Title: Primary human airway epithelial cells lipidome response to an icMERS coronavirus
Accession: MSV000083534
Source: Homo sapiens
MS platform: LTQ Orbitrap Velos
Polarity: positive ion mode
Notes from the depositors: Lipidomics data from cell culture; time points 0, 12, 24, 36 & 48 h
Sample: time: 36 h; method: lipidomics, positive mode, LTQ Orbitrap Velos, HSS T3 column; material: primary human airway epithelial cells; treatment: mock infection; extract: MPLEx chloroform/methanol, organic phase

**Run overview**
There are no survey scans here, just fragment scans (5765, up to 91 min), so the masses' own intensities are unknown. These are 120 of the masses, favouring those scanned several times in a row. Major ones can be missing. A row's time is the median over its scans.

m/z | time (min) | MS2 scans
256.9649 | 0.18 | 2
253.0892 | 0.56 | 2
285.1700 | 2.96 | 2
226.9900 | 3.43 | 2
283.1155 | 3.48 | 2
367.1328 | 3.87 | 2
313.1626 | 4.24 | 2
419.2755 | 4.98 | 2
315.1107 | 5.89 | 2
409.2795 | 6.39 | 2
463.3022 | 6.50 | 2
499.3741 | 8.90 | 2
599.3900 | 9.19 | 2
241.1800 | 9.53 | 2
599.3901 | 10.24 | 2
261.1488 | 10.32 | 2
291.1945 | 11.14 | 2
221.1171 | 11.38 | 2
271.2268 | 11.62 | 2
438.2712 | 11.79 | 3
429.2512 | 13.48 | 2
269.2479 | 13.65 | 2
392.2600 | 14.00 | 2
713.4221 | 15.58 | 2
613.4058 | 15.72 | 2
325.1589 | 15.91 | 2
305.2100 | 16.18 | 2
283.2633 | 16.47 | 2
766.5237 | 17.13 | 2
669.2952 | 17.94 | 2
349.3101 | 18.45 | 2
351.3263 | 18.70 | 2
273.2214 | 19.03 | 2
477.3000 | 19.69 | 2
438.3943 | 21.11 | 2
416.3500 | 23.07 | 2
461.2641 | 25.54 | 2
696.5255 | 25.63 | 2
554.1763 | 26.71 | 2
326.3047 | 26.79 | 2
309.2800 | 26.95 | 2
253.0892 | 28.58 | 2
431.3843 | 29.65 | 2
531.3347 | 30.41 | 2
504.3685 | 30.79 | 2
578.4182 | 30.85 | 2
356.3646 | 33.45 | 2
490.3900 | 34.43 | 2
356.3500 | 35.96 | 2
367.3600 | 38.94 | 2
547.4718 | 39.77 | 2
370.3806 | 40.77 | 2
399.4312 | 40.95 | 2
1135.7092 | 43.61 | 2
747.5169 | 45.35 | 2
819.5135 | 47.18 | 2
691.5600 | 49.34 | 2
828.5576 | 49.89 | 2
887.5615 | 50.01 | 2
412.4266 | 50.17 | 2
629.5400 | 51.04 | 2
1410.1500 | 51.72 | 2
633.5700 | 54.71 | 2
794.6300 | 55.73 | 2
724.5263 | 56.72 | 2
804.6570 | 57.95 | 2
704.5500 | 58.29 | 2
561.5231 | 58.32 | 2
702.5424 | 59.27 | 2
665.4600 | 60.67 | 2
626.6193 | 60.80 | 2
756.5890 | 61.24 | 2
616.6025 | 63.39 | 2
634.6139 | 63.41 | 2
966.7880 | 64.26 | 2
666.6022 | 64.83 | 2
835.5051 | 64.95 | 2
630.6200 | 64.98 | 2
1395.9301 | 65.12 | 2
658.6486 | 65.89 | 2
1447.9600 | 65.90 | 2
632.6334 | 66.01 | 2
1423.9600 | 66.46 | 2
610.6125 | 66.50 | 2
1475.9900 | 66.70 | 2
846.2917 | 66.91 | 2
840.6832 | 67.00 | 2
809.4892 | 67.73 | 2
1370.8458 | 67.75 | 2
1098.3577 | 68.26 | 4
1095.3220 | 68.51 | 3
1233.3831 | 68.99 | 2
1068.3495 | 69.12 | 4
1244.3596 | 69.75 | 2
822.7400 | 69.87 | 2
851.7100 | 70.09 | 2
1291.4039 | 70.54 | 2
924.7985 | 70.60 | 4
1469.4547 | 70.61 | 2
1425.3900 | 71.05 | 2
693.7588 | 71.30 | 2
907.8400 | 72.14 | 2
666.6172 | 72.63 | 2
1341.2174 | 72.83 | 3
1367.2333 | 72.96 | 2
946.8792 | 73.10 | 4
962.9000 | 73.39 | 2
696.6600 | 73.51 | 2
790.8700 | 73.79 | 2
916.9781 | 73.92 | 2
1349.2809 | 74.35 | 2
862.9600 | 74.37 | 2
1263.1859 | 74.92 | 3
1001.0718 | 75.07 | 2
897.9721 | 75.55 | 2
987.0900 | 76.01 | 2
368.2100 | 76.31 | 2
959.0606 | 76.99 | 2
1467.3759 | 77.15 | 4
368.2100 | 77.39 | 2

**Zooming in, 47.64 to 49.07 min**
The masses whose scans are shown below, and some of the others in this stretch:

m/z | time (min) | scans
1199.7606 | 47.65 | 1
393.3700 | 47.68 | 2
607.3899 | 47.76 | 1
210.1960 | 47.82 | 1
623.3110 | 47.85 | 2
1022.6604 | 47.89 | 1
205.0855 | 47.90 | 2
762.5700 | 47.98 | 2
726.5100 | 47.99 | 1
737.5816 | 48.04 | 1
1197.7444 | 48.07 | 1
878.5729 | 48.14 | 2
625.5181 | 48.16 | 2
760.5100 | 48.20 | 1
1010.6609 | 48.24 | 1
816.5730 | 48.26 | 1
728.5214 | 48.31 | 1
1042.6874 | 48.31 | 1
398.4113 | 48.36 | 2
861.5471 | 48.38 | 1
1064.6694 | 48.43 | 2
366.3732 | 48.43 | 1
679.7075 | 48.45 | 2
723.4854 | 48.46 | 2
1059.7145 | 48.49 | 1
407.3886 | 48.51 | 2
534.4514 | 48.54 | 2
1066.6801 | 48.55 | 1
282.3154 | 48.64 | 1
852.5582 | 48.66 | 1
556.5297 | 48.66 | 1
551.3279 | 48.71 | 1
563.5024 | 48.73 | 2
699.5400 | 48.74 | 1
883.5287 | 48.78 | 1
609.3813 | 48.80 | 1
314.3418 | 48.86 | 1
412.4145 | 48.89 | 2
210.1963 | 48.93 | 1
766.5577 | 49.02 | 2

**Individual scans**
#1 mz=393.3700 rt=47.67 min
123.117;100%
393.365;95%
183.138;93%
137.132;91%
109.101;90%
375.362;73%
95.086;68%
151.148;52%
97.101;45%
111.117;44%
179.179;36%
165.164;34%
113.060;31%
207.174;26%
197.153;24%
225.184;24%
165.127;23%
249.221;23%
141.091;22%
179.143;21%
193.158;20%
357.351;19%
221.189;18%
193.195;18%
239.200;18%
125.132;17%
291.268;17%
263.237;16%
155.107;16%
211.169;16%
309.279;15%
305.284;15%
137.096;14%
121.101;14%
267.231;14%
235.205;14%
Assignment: Tentative composition C26H49O2+.
Annotated peaks:
  375.362 = C26H47O+
  357.351 = C26H45+
  309.279 = C20H37O2+
  305.284 = C21H37O+
  291.268 = C20H35O+
  267.231 = C17H31O2+
  263.237 = C18H31O+
  249.221 = C17H29O+
  239.200 = C15H27O2+
  235.205 = C16H27O+
  225.184 = C14H25O2+
  221.189 = C15H25O+
  211.169 = C13H23O2+
  207.174 = C14H23O+
  197.153 = C12H21O2+
  193.195 = C14H25+
  193.158 = C13H21O+
  183.138 = C11H19O2+
  179.179 = C13H23+
  179.143 = C12H19O+
  165.164 = C12H21+
  165.127 = C11H17O+
  155.107 = C9H15O2+
  151.148 = C11H19+
  141.091 = C8H13O2+
  137.132 = C10H17+
  137.096 = C9H13O+
  125.132 = C9H17+
  123.117 = C9H15+
  121.101 = C9H13+
  113.060 = C6H9O2+
  111.117 = C8H15+
  109.101 = C8H13+
  97.101 = C7H13+
  95.086 = C7H11+

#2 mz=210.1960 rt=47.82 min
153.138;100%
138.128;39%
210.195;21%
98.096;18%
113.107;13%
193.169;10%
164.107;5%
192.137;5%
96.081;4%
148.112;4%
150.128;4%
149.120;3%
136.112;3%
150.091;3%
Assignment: Ion C12H24N3+, likely [M+H]+ of C12H23N3; structure open.
Annotated peaks:
  210.195 = precursor
  193.169 = C12H21N2+
  153.138 = C9H17N2+
  138.128 = C9H16N+
  113.107 = C6H13N2+
  98.096 = C6H12N+
  96.081 = C6H10N+

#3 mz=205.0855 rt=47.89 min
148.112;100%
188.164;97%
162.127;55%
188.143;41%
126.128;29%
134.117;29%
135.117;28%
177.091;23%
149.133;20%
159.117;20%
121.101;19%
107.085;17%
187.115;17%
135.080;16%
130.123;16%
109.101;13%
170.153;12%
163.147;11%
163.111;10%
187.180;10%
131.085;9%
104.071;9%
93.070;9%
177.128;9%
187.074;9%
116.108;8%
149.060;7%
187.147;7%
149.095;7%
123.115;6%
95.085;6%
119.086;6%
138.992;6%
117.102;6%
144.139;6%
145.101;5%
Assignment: Tentative composition C12H13O3+. The call may need more than this one scan.

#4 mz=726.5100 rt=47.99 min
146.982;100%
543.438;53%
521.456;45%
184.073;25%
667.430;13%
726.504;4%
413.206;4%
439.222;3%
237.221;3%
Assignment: Ion C38H74NNaO8P+, likely [M+Na]+ of C38H74NO8P; structure open. Likely class: Glycerophospholipids.
Annotated peaks:
  726.504 = precursor
  667.430 = C35H65NaO8P+
  146.982 = C2H5NaO4P+

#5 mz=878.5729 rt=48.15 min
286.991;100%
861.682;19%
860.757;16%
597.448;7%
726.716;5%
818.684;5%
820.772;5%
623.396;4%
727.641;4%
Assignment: Tentative composition C45H85NO13P+.
Annotated peaks:
  597.448 = C31H66O8P+

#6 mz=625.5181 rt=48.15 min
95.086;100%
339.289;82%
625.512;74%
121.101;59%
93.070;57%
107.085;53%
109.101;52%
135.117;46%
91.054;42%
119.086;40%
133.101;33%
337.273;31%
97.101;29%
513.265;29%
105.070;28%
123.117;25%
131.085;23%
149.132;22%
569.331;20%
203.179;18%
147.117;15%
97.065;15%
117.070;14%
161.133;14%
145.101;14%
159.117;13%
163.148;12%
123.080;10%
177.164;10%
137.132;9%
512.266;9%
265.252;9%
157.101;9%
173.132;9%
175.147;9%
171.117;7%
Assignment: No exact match. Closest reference: DG 36:6 ([M+H-H2O]+ 595.4721), shifted by +30.0470 (+C2H6). Ion formula C41H69O4+. The formula is firmer than the structure.
Annotated peaks:
  625.512 = precursor
  203.179 = C15H23+
  177.164 = C13H21+
  175.147 = C13H19+
  173.132 = C13H17+
  171.117 = C13H15+
  163.148 = C12H19+
  161.133 = C12H17+
  159.117 = C12H15+
  149.132 = C11H17+
  147.117 = C11H15+
  145.101 = C11H13+
  137.132 = C10H17+
  135.117 = C10H15+
  133.101 = C10H13+
  131.085 = C10H11+
  123.117 = C9H15+
  121.101 = C9H13+
  119.086 = C9H11+
  117.070 = C9H9+
  109.101 = C8H13+
  107.085 = C8H11+
  105.070 = C8H9+
  97.101 = C7H13+
  95.086 = C7H11+
  93.070 = C7H9+
  91.054 = C7H7+

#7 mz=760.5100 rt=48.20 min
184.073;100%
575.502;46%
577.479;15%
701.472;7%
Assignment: [M+H]+ of PS 34:2, C40H74NO10P (rule-based lipid annotation).
Annotated peaks:
  701.472 = C38H70O9P+
  577.479 = C36H65O5+
  575.502 = C37H67O4+

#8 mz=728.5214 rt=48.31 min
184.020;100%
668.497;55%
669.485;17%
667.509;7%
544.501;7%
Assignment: Formula candidates: C40H75NO8P+ 0.46. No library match.

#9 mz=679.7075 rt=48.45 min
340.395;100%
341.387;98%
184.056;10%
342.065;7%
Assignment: Formula candidates: C44H91N2O2+ 0.32. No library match.

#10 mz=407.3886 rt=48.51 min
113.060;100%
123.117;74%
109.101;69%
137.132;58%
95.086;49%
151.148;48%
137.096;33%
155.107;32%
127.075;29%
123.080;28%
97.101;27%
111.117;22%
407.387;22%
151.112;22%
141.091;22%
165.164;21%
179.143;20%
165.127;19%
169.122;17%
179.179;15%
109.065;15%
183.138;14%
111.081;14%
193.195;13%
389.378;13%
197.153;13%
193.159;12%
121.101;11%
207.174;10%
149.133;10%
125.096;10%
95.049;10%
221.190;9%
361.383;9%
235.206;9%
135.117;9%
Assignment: The ion is C27H51O2+.
Annotated peaks:
  407.387 = precursor
  389.378 = C27H49O+
  361.383 = C26H49+
  235.206 = C16H27O+
  221.190 = C15H25O+
  207.174 = C14H23O+
  197.153 = C12H21O2+
  193.195 = C14H25+
  193.159 = C13H21O+
  183.138 = C11H19O2+
  179.179 = C13H23+
  179.143 = C12H19O+
  169.122 = C10H17O2+
  165.164 = C12H21+
  165.127 = C11H17O+
  155.107 = C9H15O2+
  151.148 = C11H19+
  151.112 = C10H15O+
  149.133 = C11H17+
  141.091 = C8H13O2+
  137.132 = C10H17+
  137.096 = C9H13O+
  135.117 = C10H15+
  127.075 = C7H11O2+
  125.096 = C8H13O+
  123.117 = C9H15+
  123.080 = C8H11O+
  121.101 = C9H13+
  113.060 = C6H9O2+
  111.117 = C8H15+
  111.081 = C7H11O+
  109.101 = C8H13+
  109.065 = C7H9O+
  97.101 = C7H13+
  95.086 = C7H11+
  95.049 = C6H7O+

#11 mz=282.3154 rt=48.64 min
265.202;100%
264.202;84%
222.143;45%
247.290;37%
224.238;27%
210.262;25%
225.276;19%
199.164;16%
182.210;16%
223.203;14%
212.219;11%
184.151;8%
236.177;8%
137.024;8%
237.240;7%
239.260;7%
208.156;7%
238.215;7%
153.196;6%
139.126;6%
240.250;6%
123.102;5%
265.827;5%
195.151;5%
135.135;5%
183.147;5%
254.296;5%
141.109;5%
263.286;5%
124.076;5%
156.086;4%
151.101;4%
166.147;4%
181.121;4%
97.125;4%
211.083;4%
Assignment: Tentative composition C19H40N+.

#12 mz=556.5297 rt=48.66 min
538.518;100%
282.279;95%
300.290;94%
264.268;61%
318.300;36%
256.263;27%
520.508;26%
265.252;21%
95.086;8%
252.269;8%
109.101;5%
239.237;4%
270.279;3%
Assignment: Ion C34H70NO4+, likely [M+H]+ of C34H69NO4; structure open. Likely class: Sphingolipids.
Annotated peaks:
  538.518 = C34H68NO3+
  520.508 = C34H66NO2+
  318.300 = C18H40NO3+
  300.290 = C18H38NO2+
  282.279 = C18H36NO+
  265.252 = C18H33O+
  264.268 = C18H34N+
  256.263 = C16H34NO+
  252.269 = C17H34N+
  239.237 = C16H31O+
  109.101 = C8H13+
  95.086 = C7H11+

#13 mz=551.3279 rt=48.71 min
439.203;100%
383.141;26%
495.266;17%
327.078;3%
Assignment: [M+H]+ of C34H47O4P; a weak lead is bis(2,4-ditert-butylphenyl) phenyl phosphate, CC(C)(C)c1ccc(OP(=O)(Oc2ccccc2)Oc2ccc(C(C)(C)C)cc2C(C)(C)C)c(C(C)(C)C)c1 or something close to it.
Annotated peaks:
  495.266 = C30H40O4P+
  439.203 = C26H32O4P+
  383.141 = C22H24O4P+
Ranked candidates for C34H47O4P [M+H]+:
  bis(2,4-ditert-butylphenyl) phenyl phosphate, CC(C)(C)c1ccc(OP(=O)(Oc2ccccc2)Oc2ccc(C(C)(C)C)cc2C(C)(C)C)c(C(C)(C)C)c1: 34%
  none of these: 66%

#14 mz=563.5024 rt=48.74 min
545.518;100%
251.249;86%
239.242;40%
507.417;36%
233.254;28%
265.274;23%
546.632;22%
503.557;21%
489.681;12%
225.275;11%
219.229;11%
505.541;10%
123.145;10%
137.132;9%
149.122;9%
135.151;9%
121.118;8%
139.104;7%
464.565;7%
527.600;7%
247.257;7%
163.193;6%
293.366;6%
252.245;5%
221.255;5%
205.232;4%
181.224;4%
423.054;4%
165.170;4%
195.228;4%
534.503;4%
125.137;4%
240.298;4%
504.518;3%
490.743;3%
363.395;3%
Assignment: The ion is C36H67O4+. A better scan would help confirm this.

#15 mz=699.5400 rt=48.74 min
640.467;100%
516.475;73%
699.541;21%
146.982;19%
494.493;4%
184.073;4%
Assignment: Ion C37H77N2NaO6P+, likely [M+Na]+ of C37H77N2O6P; structure open.
Annotated peaks:
  699.541 = precursor
  640.467 = C34H68NNaO6P+
  146.982 = C2H5NaO4P+

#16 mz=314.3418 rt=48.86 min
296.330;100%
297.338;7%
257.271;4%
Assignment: The ion is C20H44NO+.
Annotated peaks:
  296.330 = C20H42N+
Ranked candidates for C20H43NO [M+H]+:
  Paecilaminol, CCC(C)CC(C)CCCCCCCCCCC(O)C(C)N: 10%
  18-(ethylamino)octadecan-7-ol, CCCCCCC(O)CCCCCCCCCCCNCC: 5%
  18-(dimethylamino)octadecan-7-ol, CCCCCCC(O)CCCCCCCCCCCN(C)C: 4%
  none of these: 81%

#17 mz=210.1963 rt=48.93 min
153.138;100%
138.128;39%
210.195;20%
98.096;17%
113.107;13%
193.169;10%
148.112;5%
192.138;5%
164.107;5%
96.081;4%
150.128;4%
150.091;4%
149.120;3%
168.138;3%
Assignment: Ion C12H24N3+, likely [M+H]+ of C12H23N3; structure open.
Annotated peaks:
  210.195 = precursor
  193.169 = C12H21N2+
  153.138 = C9H17N2+
  138.128 = C9H16N+
  113.107 = C6H13N2+
  98.096 = C6H12N+
  96.081 = C6H10N+

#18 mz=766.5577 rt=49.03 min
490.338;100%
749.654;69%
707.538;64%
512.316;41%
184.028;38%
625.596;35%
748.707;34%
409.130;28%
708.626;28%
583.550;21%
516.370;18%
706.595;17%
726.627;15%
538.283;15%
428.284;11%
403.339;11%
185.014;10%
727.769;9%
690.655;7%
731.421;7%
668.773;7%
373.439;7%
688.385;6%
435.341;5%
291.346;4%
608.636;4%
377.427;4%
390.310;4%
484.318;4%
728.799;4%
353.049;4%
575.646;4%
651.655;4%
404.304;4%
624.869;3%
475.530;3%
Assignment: Tentative composition C40H81NO10P+.

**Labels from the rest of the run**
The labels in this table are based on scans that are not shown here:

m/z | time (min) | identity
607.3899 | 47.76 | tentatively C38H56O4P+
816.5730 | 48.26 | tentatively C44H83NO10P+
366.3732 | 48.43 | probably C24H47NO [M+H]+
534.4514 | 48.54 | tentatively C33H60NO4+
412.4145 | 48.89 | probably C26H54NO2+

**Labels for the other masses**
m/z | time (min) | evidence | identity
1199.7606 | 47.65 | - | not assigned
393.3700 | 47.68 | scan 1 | tentatively C26H49O2+
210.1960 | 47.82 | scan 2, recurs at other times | probably C12H23N3 [M+H]+ (perhaps background, or a peak's tail)
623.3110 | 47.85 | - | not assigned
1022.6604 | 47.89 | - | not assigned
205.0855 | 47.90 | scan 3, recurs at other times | tentatively C12H13O3+ (perhaps background, or a peak's tail)
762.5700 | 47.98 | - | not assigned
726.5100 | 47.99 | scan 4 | probably C38H74NO8P [M+Na]+
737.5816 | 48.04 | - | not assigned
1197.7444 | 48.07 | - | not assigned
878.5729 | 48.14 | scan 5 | tentatively C45H85NO13P+
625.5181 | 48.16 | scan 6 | C41H69O4+
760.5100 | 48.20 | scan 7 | PS 34:2, C40H74NO10P [M+H]+
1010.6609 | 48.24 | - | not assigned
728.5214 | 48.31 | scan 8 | not assigned
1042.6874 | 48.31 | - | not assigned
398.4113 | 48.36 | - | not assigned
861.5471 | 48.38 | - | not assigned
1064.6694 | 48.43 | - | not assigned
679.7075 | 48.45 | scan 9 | not assigned
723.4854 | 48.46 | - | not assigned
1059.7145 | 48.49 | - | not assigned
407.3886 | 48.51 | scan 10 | C27H51O2+
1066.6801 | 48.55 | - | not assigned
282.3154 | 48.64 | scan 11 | tentatively C19H40N+
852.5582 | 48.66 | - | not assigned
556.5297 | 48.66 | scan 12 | probably C34H69NO4 [M+H]+
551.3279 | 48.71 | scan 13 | tentatively bis(2,4-ditert-butylphenyl) phenyl phosphate or an isomer, C34H47O4P [M+H]+, usually a lab contaminant
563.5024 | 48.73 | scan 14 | probably C36H67O4+
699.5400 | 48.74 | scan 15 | probably C37H77N2O6P [M+Na]+
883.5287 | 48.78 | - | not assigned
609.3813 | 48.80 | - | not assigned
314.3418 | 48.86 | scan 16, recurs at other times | C20H44NO+ (perhaps background, or a peak's tail)
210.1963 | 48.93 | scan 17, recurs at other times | probably C12H23N3 [M+H]+ (perhaps background, or a peak's tail)
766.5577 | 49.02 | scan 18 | tentatively C40H81NO10P+